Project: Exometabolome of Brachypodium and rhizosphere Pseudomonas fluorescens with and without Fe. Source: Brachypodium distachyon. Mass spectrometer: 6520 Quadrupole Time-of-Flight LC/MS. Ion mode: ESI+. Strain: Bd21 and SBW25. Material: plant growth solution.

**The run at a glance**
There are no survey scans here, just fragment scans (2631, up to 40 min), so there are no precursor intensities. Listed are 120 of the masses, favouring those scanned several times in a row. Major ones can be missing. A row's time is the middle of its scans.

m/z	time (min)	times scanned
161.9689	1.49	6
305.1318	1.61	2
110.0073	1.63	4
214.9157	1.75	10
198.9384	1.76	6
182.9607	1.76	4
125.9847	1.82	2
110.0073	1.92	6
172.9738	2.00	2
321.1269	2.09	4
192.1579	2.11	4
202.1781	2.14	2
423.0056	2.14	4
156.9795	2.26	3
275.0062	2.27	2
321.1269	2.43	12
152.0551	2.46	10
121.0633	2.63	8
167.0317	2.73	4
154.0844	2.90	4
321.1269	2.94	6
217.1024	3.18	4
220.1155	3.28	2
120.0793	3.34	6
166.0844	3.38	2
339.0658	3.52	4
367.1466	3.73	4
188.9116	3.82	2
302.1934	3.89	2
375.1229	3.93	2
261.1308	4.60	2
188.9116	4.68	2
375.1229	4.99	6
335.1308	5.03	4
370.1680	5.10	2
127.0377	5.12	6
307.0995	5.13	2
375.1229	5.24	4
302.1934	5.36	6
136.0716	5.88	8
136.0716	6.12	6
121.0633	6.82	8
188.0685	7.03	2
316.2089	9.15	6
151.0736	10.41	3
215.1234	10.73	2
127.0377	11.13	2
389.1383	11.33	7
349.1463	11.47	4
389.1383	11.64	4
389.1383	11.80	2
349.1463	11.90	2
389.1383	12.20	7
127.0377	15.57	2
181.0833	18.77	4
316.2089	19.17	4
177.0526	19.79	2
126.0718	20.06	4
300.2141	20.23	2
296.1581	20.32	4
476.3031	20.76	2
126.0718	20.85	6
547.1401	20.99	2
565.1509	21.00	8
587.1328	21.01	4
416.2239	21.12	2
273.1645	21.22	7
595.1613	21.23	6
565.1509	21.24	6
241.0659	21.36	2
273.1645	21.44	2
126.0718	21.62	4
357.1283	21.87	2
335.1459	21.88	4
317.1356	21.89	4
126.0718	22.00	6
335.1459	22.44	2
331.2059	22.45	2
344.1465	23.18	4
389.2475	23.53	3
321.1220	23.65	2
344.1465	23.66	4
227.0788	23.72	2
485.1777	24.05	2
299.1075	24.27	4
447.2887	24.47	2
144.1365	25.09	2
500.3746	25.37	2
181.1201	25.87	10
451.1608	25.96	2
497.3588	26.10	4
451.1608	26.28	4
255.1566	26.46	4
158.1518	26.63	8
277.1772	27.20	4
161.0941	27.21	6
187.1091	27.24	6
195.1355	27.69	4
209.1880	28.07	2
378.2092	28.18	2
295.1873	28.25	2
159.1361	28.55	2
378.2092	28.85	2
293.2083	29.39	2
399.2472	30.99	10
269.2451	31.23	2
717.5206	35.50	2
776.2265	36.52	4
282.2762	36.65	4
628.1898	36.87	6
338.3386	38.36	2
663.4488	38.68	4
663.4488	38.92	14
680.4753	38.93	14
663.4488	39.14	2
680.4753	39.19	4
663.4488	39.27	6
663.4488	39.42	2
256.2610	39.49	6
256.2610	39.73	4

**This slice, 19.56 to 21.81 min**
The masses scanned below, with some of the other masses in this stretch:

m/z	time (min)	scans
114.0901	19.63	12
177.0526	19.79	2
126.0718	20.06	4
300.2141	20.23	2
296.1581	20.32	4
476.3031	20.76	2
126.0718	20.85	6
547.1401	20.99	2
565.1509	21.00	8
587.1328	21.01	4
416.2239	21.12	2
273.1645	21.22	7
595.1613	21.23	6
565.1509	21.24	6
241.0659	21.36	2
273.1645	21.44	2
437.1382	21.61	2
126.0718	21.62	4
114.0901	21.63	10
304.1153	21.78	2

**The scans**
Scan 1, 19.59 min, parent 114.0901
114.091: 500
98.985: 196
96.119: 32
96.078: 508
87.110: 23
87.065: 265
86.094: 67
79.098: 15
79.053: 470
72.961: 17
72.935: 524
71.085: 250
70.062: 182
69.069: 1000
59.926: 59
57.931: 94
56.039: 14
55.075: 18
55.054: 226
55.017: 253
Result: Ion formula C6H12NO+; adduct and structure open. (p = 0.99).
Annotated peaks:
  m/z 55.017 C3H3O+
  m/z 55.054 C4H7+
  m/z 69.069 C5H9+
  m/z 71.085 C5H11+
  m/z 79.053 C6H7+
  m/z 114.091 precursor

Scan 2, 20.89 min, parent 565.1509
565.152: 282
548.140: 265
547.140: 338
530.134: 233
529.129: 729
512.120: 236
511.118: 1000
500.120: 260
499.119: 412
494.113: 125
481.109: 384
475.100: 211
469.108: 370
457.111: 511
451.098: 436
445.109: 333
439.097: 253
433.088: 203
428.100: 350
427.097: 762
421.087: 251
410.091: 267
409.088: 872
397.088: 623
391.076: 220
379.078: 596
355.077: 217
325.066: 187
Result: Neutral formula C26H28O14 ([M+H]+); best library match Isoschaftoside, SMILES C1(c2c(O)c(C3OCC(O)C(O)C3O)c(O)c3c(=O)cc(-c4ccc(O)cc4)oc23)OC(CO)C(O)C(O)C1O. Stereochemistry is not determined.
Annotated peaks:
  m/z 325.066 C18H13O6+
  m/z 355.077 C19H15O7+
  m/z 397.088 C21H17O8+
  m/z 421.087 C23H17O8+
  m/z 427.097 C22H19O9+
  m/z 433.088 C24H17O8+
  m/z 439.097 C23H19O9+
  m/z 445.109 C22H21O10+
  m/z 451.098 C24H19O9+
  m/z 457.111 C23H21O10+
  m/z 469.108 C24H21O10+
  m/z 481.109 C25H21O10+
  m/z 499.119 C25H23O11+
  m/z 511.118 C26H23O11+
  m/z 529.129 C26H25O12+
  m/z 547.140 C26H27O13+
  m/z 565.152 precursor

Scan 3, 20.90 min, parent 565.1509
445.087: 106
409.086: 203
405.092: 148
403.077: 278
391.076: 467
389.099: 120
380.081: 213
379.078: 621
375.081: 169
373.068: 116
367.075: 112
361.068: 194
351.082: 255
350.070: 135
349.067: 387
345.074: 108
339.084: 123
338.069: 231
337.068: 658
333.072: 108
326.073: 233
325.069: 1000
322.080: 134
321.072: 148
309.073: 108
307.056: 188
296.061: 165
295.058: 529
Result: [M+H]+ of Isoschaftoside (C26H28O14); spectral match. O=c1cc(-c2ccc(O)cc2)oc2c(C3OC(CO)C(O)C(O)C3O)c(O)c(C3OCC(O)C(O)C3O)c(O)c12 Ambiguous: Schaftoside (O=c1cc(-c2ccc(O)cc2)oc2c(C3OCC(O)C(O)C3O)c(O)c(C3OC(CO)C(O)C(O)C3O)c(O)c12) fits too.
Annotated peaks:
  m/z 295.058 C17H11O5+
  m/z 307.056 C18H11O5+
  m/z 309.073 C18H13O5+
  m/z 321.072 C19H13O5+
  m/z 322.080 C19H14O5+•
  m/z 325.069 C18H13O6+
  m/z 337.068 C19H13O6+
  m/z 339.084 C19H15O6+
  m/z 351.082 C20H15O6+
  m/z 403.077 C23H15O7+
  m/z 405.092 C23H17O7+
  m/z 445.087 C25H17O8+

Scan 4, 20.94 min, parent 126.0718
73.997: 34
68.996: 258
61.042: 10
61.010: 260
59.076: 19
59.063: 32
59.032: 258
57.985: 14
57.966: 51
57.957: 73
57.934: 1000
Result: Reads as inorganic or metal-containing ion. This scan alone may not settle the call. (p = 0.76)

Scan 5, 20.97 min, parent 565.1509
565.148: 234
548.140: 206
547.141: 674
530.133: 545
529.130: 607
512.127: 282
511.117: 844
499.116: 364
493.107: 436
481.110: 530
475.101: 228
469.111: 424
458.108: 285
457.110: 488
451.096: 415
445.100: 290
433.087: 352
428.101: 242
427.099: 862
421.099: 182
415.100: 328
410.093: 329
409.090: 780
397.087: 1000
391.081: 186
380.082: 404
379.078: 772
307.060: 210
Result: Likely Schaftoside, O=c1cc(-c2ccc(O)cc2)oc2c(C3OCC(O)C(O)C3O)c(O)c(C3OC(CO)C(O)C(O)C3O)c(O)c12 or a close isomer (C26H28O14, [M+H]+). (p = 0.90).
Annotated peaks:
  m/z 397.087 C21H17O8+
  m/z 415.100 C21H19O9+
  m/z 427.099 C22H19O9+
  m/z 433.087 C24H17O8+
  m/z 451.096 C24H19O9+
  m/z 457.110 C23H21O10+
  m/z 469.111 C24H21O10+
  m/z 475.101 C26H19O9+
  m/z 481.110 C25H21O10+
  m/z 493.107 C26H21O10+
  m/z 499.116 C25H23O11+
  m/z 511.117 C26H23O11+
  m/z 512.127 C26H24O11+•
  m/z 529.130 C26H25O12+
  m/z 547.141 C26H27O13+
  m/z 565.148 precursor
Chance of each structure for C26H28O14 [M+H]+:
  Schaftoside, O=c1cc(-c2ccc(O)cc2)oc2c(C3OCC(O)C(O)C3O)c(O)c(C3OC(CO)C(O)C(O)C3O)c(O)c12 (0.21)
  Isoschaftoside, O=c1cc(-c2ccc(O)cc2)oc2c(C3OC(CO)C(O)C(O)C3O)c(O)c(C3OCC(O)C(O)C3O)c(O)c12 (0.08)
  Apigenin 6-C-glucoside 8-C-arabinoside, O=c1cc(-c2ccc(O)cc2)oc2c(C3OC(CO)C(O)C3O)c(O)c(C3OC(CO)C(O)C(O)C3O)c(O)c12 (0.05)
  something else (0.66)

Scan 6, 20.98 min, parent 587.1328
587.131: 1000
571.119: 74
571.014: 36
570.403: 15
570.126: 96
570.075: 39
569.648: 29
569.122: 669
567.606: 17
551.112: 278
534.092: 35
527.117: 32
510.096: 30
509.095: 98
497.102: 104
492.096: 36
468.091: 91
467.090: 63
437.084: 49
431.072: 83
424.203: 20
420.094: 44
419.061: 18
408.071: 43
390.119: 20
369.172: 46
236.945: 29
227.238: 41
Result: Appears at about the same time as scan 2, and the two masses fit one molecule, C26H28O14, as [M+H]+ there and [M+Na]+ here. Without that clue: Schaftoside, O=c1cc(-c2ccc(O)cc2)oc2c(C3OCC(O)C(O)C3O)c(O)c(C3OC(CO)C(O)C(O)C3O)c(O)c12 or a close isomer (C26H28O14, [M+Na]+). (p = 0.93).
Annotated peaks:
  m/z 431.072 C24H15O8+
  m/z 467.090 C22H20NaO10+
  m/z 527.117 C26H23O12+
  m/z 569.122 C26H26NaO13+
  m/z 587.131 precursor
Chance of each structure for C26H28O14 [M+Na]+:
  Schaftoside, O=c1cc(-c2ccc(O)cc2)oc2c(C3OCC(O)C(O)C3O)c(O)c(C3OC(CO)C(O)C(O)C3O)c(O)c12 (0.45)
  Isoschaftoside, O=c1cc(-c2ccc(O)cc2)oc2c(C3OC(CO)C(O)C(O)C3O)c(O)c(C3OCC(O)C(O)C3O)c(O)c12 (0.14)
  Apigenin 6-C-glucoside 8-C-arabinoside, O=c1cc(-c2ccc(O)cc2)oc2c(C3OC(CO)C(O)C3O)c(O)c(C3OC(CO)C(O)C(O)C3O)c(O)c12 (0.07)
  O=c1cc(-c2ccc(O)cc2)oc2c(C3OC(CO)C(O)C(O)C3O)c(O)c(C3OC(CO)C(O)C3O)c(O)c12 (0.06)
  6-C-(alpha-arabinosyl)-8-C-(beta-arabinosyl)chrysoeriol, COc1cc(-c2cc(=O)c3c(O)c(C4OCC(O)C(O)C4O)c(O)c(C4OCC(O)C(O)C4O)c3o2)ccc1O (0.04)
  something else (0.24)

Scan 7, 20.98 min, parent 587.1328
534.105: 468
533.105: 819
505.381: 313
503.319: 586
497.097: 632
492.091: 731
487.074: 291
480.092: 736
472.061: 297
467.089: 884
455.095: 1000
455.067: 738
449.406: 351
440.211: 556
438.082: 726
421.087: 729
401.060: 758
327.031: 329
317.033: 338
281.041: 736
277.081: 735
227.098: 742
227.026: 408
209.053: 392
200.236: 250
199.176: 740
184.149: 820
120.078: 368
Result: Appears at about the same time as scan 2, and together they fit one molecule, C26H28O14, as [M+H]+ there and [M+Na]+ here. So this ion is probably C26H28NaO14+.

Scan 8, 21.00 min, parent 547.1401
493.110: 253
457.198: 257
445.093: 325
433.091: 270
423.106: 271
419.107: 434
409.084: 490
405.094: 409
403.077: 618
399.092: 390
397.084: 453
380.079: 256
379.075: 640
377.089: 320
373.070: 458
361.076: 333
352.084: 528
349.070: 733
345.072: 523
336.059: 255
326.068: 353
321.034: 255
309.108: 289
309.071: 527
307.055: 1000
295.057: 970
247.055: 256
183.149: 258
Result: Comes out with scan 2, and together they fit one molecule, C26H28O14, as [M+H]+ there and [M+H-H2O]+ here. So this ion is probably C26H27O13+.

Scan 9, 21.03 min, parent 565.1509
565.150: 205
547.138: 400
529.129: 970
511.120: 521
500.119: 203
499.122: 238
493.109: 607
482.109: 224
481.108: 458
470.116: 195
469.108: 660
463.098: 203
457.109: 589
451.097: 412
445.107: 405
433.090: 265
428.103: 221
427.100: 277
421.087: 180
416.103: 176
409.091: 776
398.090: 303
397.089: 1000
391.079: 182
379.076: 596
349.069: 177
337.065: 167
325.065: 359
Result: Isoschaftoside, O=c1cc(-c2ccc(O)cc2)oc2c(C3OC(CO)C(O)C(O)C3O)c(O)c(C3OCC(O)C(O)C3O)c(O)c12 or a close isomer (C26H28O14, [M+H]+). (p = 0.98).
Annotated peaks:
  m/z 397.089 C21H17O8+
  m/z 421.087 C23H17O8+
  m/z 427.100 C22H19O9+
  m/z 433.090 C24H17O8+
  m/z 445.107 C22H21O10+
  m/z 451.097 C24H19O9+
  m/z 457.109 C23H21O10+
  m/z 463.098 C25H19O9+
  m/z 469.108 C24H21O10+
  m/z 470.116 C24H22O10+•
  m/z 481.108 C25H21O10+
  m/z 493.109 C26H21O10+
  m/z 499.122 C25H23O11+
  m/z 511.120 C26H23O11+
  m/z 529.129 C26H25O12+
  m/z 547.138 C26H27O13+
  m/z 565.150 precursor

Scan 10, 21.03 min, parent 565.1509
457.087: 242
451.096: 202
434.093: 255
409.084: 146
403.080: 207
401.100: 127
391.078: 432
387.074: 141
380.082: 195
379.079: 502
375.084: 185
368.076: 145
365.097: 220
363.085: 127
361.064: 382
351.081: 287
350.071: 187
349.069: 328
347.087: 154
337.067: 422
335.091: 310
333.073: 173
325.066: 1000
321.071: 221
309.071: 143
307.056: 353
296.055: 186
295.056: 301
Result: Likely Schaftoside, O=c1cc(-c2ccc(O)cc2)oc2c(C3OCC(O)C(O)C3O)c(O)c(C3OC(CO)C(O)C(O)C3O)c(O)c12 or a close isomer (C26H28O14, [M+H]+).

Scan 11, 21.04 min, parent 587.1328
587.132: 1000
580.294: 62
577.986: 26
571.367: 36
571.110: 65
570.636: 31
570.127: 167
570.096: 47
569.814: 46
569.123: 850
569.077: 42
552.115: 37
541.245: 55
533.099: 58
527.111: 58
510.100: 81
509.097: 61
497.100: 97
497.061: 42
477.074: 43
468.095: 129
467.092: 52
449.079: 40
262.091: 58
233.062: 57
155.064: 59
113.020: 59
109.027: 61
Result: Appears at about the same time as scan 2, and the two masses fit one molecule, C26H28O14, as [M+H]+ there and [M+Na]+ here. The ion is then C26H28NaO14+.
Annotated peaks:
  m/z 109.027 C6H5O2+
  m/z 113.020 C3H6NaO3+
  m/z 233.062 C7H14NaO7+
  m/z 449.079 C22H18NaO9+
  m/z 497.100 C23H22NaO11+
  m/z 527.111 C24H24NaO12+
  m/z 569.123 C26H26NaO13+
  m/z 587.132 precursor
Chance of each structure for C26H28O14 [M+Na]+:
  Isoschaftoside, O=c1cc(-c2ccc(O)cc2)oc2c(C3OC(CO)C(O)C(O)C3O)c(O)c(C3OCC(O)C(O)C3O)c(O)c12 (0.08)
  Schaftoside, O=c1cc(-c2ccc(O)cc2)oc2c(C3OCC(O)C(O)C3O)c(O)c(C3OC(CO)C(O)C(O)C3O)c(O)c12 (0.06)
  Apigenin 6-C-glucoside 8-C-arabinoside, O=c1cc(-c2ccc(O)cc2)oc2c(C3OC(CO)C(O)C3O)c(O)c(C3OC(CO)C(O)C(O)C3O)c(O)c12 (0.05)
  6-C-(alpha-arabinosyl)-8-C-(beta-arabinosyl)chrysoeriol, COc1cc(-c2cc(=O)c3c(O)c(C4OCC(O)C(O)C4O)c(O)c(C4OCC(O)C(O)C4O)c3o2)ccc1O (0.03)
  something else (0.78)

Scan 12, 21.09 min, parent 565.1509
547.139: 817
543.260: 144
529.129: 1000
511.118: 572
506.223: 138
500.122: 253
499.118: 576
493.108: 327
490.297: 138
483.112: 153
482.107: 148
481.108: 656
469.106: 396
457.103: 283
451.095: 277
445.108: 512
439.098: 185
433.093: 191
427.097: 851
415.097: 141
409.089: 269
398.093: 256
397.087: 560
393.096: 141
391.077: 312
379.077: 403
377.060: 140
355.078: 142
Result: [M+H]+ of C26H28O14. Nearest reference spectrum Isoschaftoside, C1(O)C(c2c(O)c(C3OCC(O)C(O)C3O)c(O)c3c(=O)cc(-c4ccc(O)cc4)oc23)OC(CO)C(O)C1O; the fit is partial, so an isomer is as likely. Alternative with the same formula: Schaftoside (O=c1cc(-c2ccc(O)cc2)oc2c(C3OCC(O)C(O)C3O)c(O)c(C3OC(CO)C(O)C(O)C3O)c(O)c12).
Annotated peaks:
  m/z 355.078 C19H15O7+
  m/z 397.087 C21H17O8+
  m/z 427.097 C22H19O9+
  m/z 439.098 C23H19O9+
  m/z 445.108 C22H21O10+
  m/z 493.108 C26H21O10+
  m/z 511.118 C26H23O11+
  m/z 529.129 C26H25O12+

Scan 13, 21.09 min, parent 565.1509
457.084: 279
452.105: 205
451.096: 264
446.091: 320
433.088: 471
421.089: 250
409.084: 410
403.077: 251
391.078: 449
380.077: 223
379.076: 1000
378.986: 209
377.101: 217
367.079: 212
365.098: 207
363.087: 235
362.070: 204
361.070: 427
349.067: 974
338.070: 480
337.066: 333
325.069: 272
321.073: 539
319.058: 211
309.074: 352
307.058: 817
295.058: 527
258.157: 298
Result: Ion formula C26H29O14+; adduct and structure open.

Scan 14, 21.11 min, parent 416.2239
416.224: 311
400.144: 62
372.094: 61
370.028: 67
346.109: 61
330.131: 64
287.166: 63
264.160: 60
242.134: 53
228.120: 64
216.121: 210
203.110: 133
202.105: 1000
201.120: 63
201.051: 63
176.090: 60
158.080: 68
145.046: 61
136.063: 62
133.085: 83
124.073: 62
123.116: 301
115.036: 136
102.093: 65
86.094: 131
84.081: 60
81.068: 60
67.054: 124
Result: Small ions: 123.116 C9H15+, 67.054 C5H7+. Formula: undetermined. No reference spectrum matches.

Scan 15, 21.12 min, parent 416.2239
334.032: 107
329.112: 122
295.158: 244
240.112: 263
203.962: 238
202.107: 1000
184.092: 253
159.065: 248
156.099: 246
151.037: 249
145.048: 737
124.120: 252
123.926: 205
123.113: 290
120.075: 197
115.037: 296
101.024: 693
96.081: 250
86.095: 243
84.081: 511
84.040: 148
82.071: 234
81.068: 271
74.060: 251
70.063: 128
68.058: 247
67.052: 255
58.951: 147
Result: Small ions: 96.081 C6H10N+, 86.095 C5H12N+, 74.060 C3H8NO+. Formula: undetermined. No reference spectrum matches.

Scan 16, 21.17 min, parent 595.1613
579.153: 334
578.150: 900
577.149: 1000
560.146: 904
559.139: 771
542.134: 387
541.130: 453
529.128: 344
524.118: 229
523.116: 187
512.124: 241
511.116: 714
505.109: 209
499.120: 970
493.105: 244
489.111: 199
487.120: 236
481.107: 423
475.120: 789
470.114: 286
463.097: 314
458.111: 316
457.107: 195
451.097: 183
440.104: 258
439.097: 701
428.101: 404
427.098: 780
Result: Ion formula C27H31O15+; adduct and structure open. (p = 1.00).
Annotated peaks:
  m/z 427.098 C22H19O9+
  m/z 451.097 C24H19O9+
  m/z 457.107 C23H21O10+
  m/z 463.097 C25H19O9+
  m/z 470.114 C24H22O10+•
  m/z 475.120 C23H23O11+
  m/z 481.107 C25H21O10+
  m/z 487.120 C24H23O11+
  m/z 499.120 C25H23O11+
  m/z 505.109 C27H21O10+
  m/z 511.116 C26H23O11+
  m/z 512.124 C26H24O11+•
  m/z 523.116 C27H23O11+
  m/z 529.128 C26H25O12+
  m/z 541.130 C27H25O12+
  m/z 542.134 C27H26O12+•
  m/z 559.139 C27H27O13+
  m/z 560.146 C27H28O13+•
  m/z 577.149 C27H29O14+

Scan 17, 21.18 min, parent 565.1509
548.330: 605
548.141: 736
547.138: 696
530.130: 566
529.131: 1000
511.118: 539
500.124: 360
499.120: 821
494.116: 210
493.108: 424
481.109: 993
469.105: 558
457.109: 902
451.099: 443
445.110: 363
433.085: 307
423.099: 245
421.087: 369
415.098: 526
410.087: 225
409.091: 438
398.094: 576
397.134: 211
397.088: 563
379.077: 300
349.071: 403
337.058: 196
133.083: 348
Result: Schaftoside, O=c1cc(-c2ccc(O)cc2)oc2c(C3OCC(O)C(O)C3O)c(O)c(C3OC(CO)C(O)C(O)C3O)c(O)c12 or a close isomer (C26H28O14, [M+H]+). (p = 0.95).
Annotated peaks:
  m/z 337.058 C8H17O14+
  m/z 397.088 C21H17O8+
  m/z 398.094 C21H18O8+•
  m/z 415.098 C21H19O9+
  m/z 421.087 C23H17O8+
  m/z 445.110 C22H21O10+
  m/z 451.099 C24H19O9+
  m/z 457.109 C23H21O10+
  m/z 481.109 C25H21O10+
  m/z 493.108 C26H21O10+
  m/z 494.116 C26H22O10+•
  m/z 499.120 C25H23O11+
  m/z 511.118 C26H23O11+
  m/z 529.131 C26H25O12+
  m/z 547.138 C26H27O13+
Chance of each structure for C26H28O14 [M+H]+:
  Schaftoside, O=c1cc(-c2ccc(O)cc2)oc2c(C3OCC(O)C(O)C3O)c(O)c(C3OC(CO)C(O)C(O)C3O)c(O)c12 (0.45)
  Isoschaftoside, O=c1cc(-c2ccc(O)cc2)oc2c(C3OC(CO)C(O)C(O)C3O)c(O)c(C3OCC(O)C(O)C3O)c(O)c12 (0.21)
  Apigenin 6-C-glucoside 8-C-arabinoside, O=c1cc(-c2ccc(O)cc2)oc2c(C3OC(CO)C(O)C3O)c(O)c(C3OC(CO)C(O)C(O)C3O)c(O)c12 (0.09)
  O=c1c(C2OCC(O)C(O)C2O)c(-c2ccc(O)cc2)oc2cc(O)c(C3OC(CO)C(O)C(O)C3O)c(O)c12 (0.07)
  O=c1c(C2OCC(O)C(O)C2O)c(-c2ccc(O)cc2)oc2c(C3OC(CO)C(O)C(O)C3O)c(O)cc(O)c12 (0.06)
  something else (0.12)

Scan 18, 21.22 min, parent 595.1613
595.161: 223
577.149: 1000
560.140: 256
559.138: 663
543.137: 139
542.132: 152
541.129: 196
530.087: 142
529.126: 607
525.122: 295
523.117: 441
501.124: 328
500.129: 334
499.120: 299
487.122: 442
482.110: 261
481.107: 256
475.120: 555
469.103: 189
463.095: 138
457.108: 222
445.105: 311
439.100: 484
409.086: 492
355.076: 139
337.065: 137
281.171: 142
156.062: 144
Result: Ion formula C27H31O15+; adduct and structure open. (p = 1.00).
Annotated peaks:
  m/z 281.171 C16H25O4+
  m/z 457.108 C23H21O10+
  m/z 475.120 C23H23O11+
  m/z 481.107 C25H21O10+
  m/z 487.122 C24H23O11+
  m/z 499.120 C25H23O11+
  m/z 500.129 C25H24O11+•
  m/z 523.117 C27H23O11+
  m/z 525.122 C23H25O14+
  m/z 541.129 C27H25O12+
  m/z 559.138 C27H27O13+
  m/z 577.149 C27H29O14+
  m/z 595.161 precursor

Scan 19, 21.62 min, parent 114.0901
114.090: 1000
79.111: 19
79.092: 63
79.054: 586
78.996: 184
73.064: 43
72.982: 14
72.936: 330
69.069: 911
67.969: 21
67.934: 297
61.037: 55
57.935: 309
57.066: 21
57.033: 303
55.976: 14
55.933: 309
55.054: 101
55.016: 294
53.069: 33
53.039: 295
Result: Ion formula C6H12NO+; adduct and structure open. (p = 0.96).
Annotated peaks:
  m/z 53.039 C4H5+
  m/z 55.054 C4H7+
  m/z 57.033 C3H5O+
  m/z 69.069 C5H9+
  m/z 73.064 C4H9O+
  m/z 79.054 C6H7+
  m/z 114.090 precursor

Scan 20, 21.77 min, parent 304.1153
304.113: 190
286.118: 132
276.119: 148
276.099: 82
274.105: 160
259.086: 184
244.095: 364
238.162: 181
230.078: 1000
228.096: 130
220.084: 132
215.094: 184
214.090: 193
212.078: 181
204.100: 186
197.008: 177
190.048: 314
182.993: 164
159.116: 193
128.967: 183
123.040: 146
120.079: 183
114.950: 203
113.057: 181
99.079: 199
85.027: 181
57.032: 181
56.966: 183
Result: Best ion formula, uncertain: C16H18NO5+.

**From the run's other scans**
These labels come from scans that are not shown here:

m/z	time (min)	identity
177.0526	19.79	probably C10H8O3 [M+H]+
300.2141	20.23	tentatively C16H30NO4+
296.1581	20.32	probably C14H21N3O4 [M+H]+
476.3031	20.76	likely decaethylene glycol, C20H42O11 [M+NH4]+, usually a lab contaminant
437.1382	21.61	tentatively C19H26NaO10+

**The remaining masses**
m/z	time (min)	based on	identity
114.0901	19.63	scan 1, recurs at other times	C6H12NO+ (perhaps background, or a peak's tail)
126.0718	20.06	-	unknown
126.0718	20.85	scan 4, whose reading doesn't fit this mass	unknown
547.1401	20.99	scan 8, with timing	probably [M+H-H2O]+ of the molecule that gives 565.1509 (putatively Isoschaftoside)
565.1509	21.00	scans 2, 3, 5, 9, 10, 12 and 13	putatively Isoschaftoside, C26H28O14 [M+H]+
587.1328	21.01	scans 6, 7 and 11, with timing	Schaftoside or an isomer, C26H28O14 [M+Na]+, though it may just be [M+Na]+ of the molecule that gives 565.1509 (putatively Isoschaftoside)
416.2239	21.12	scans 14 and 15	unknown
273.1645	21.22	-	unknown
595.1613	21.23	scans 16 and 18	C27H31O15+
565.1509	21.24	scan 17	Schaftoside or an isomer, C26H28O14 [M+H]+
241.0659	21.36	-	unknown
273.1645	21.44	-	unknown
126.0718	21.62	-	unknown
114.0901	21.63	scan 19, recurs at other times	C6H12NO+ (perhaps background, or a peak's tail)
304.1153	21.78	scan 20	tentatively C16H18NO5+

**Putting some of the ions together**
- At 21.00 min, 2 masses probably come from one molecule, putatively Isoschaftoside (C26H28O14): 565.1509 [M+H]+ and 547.1401 [M+H-H2O]+.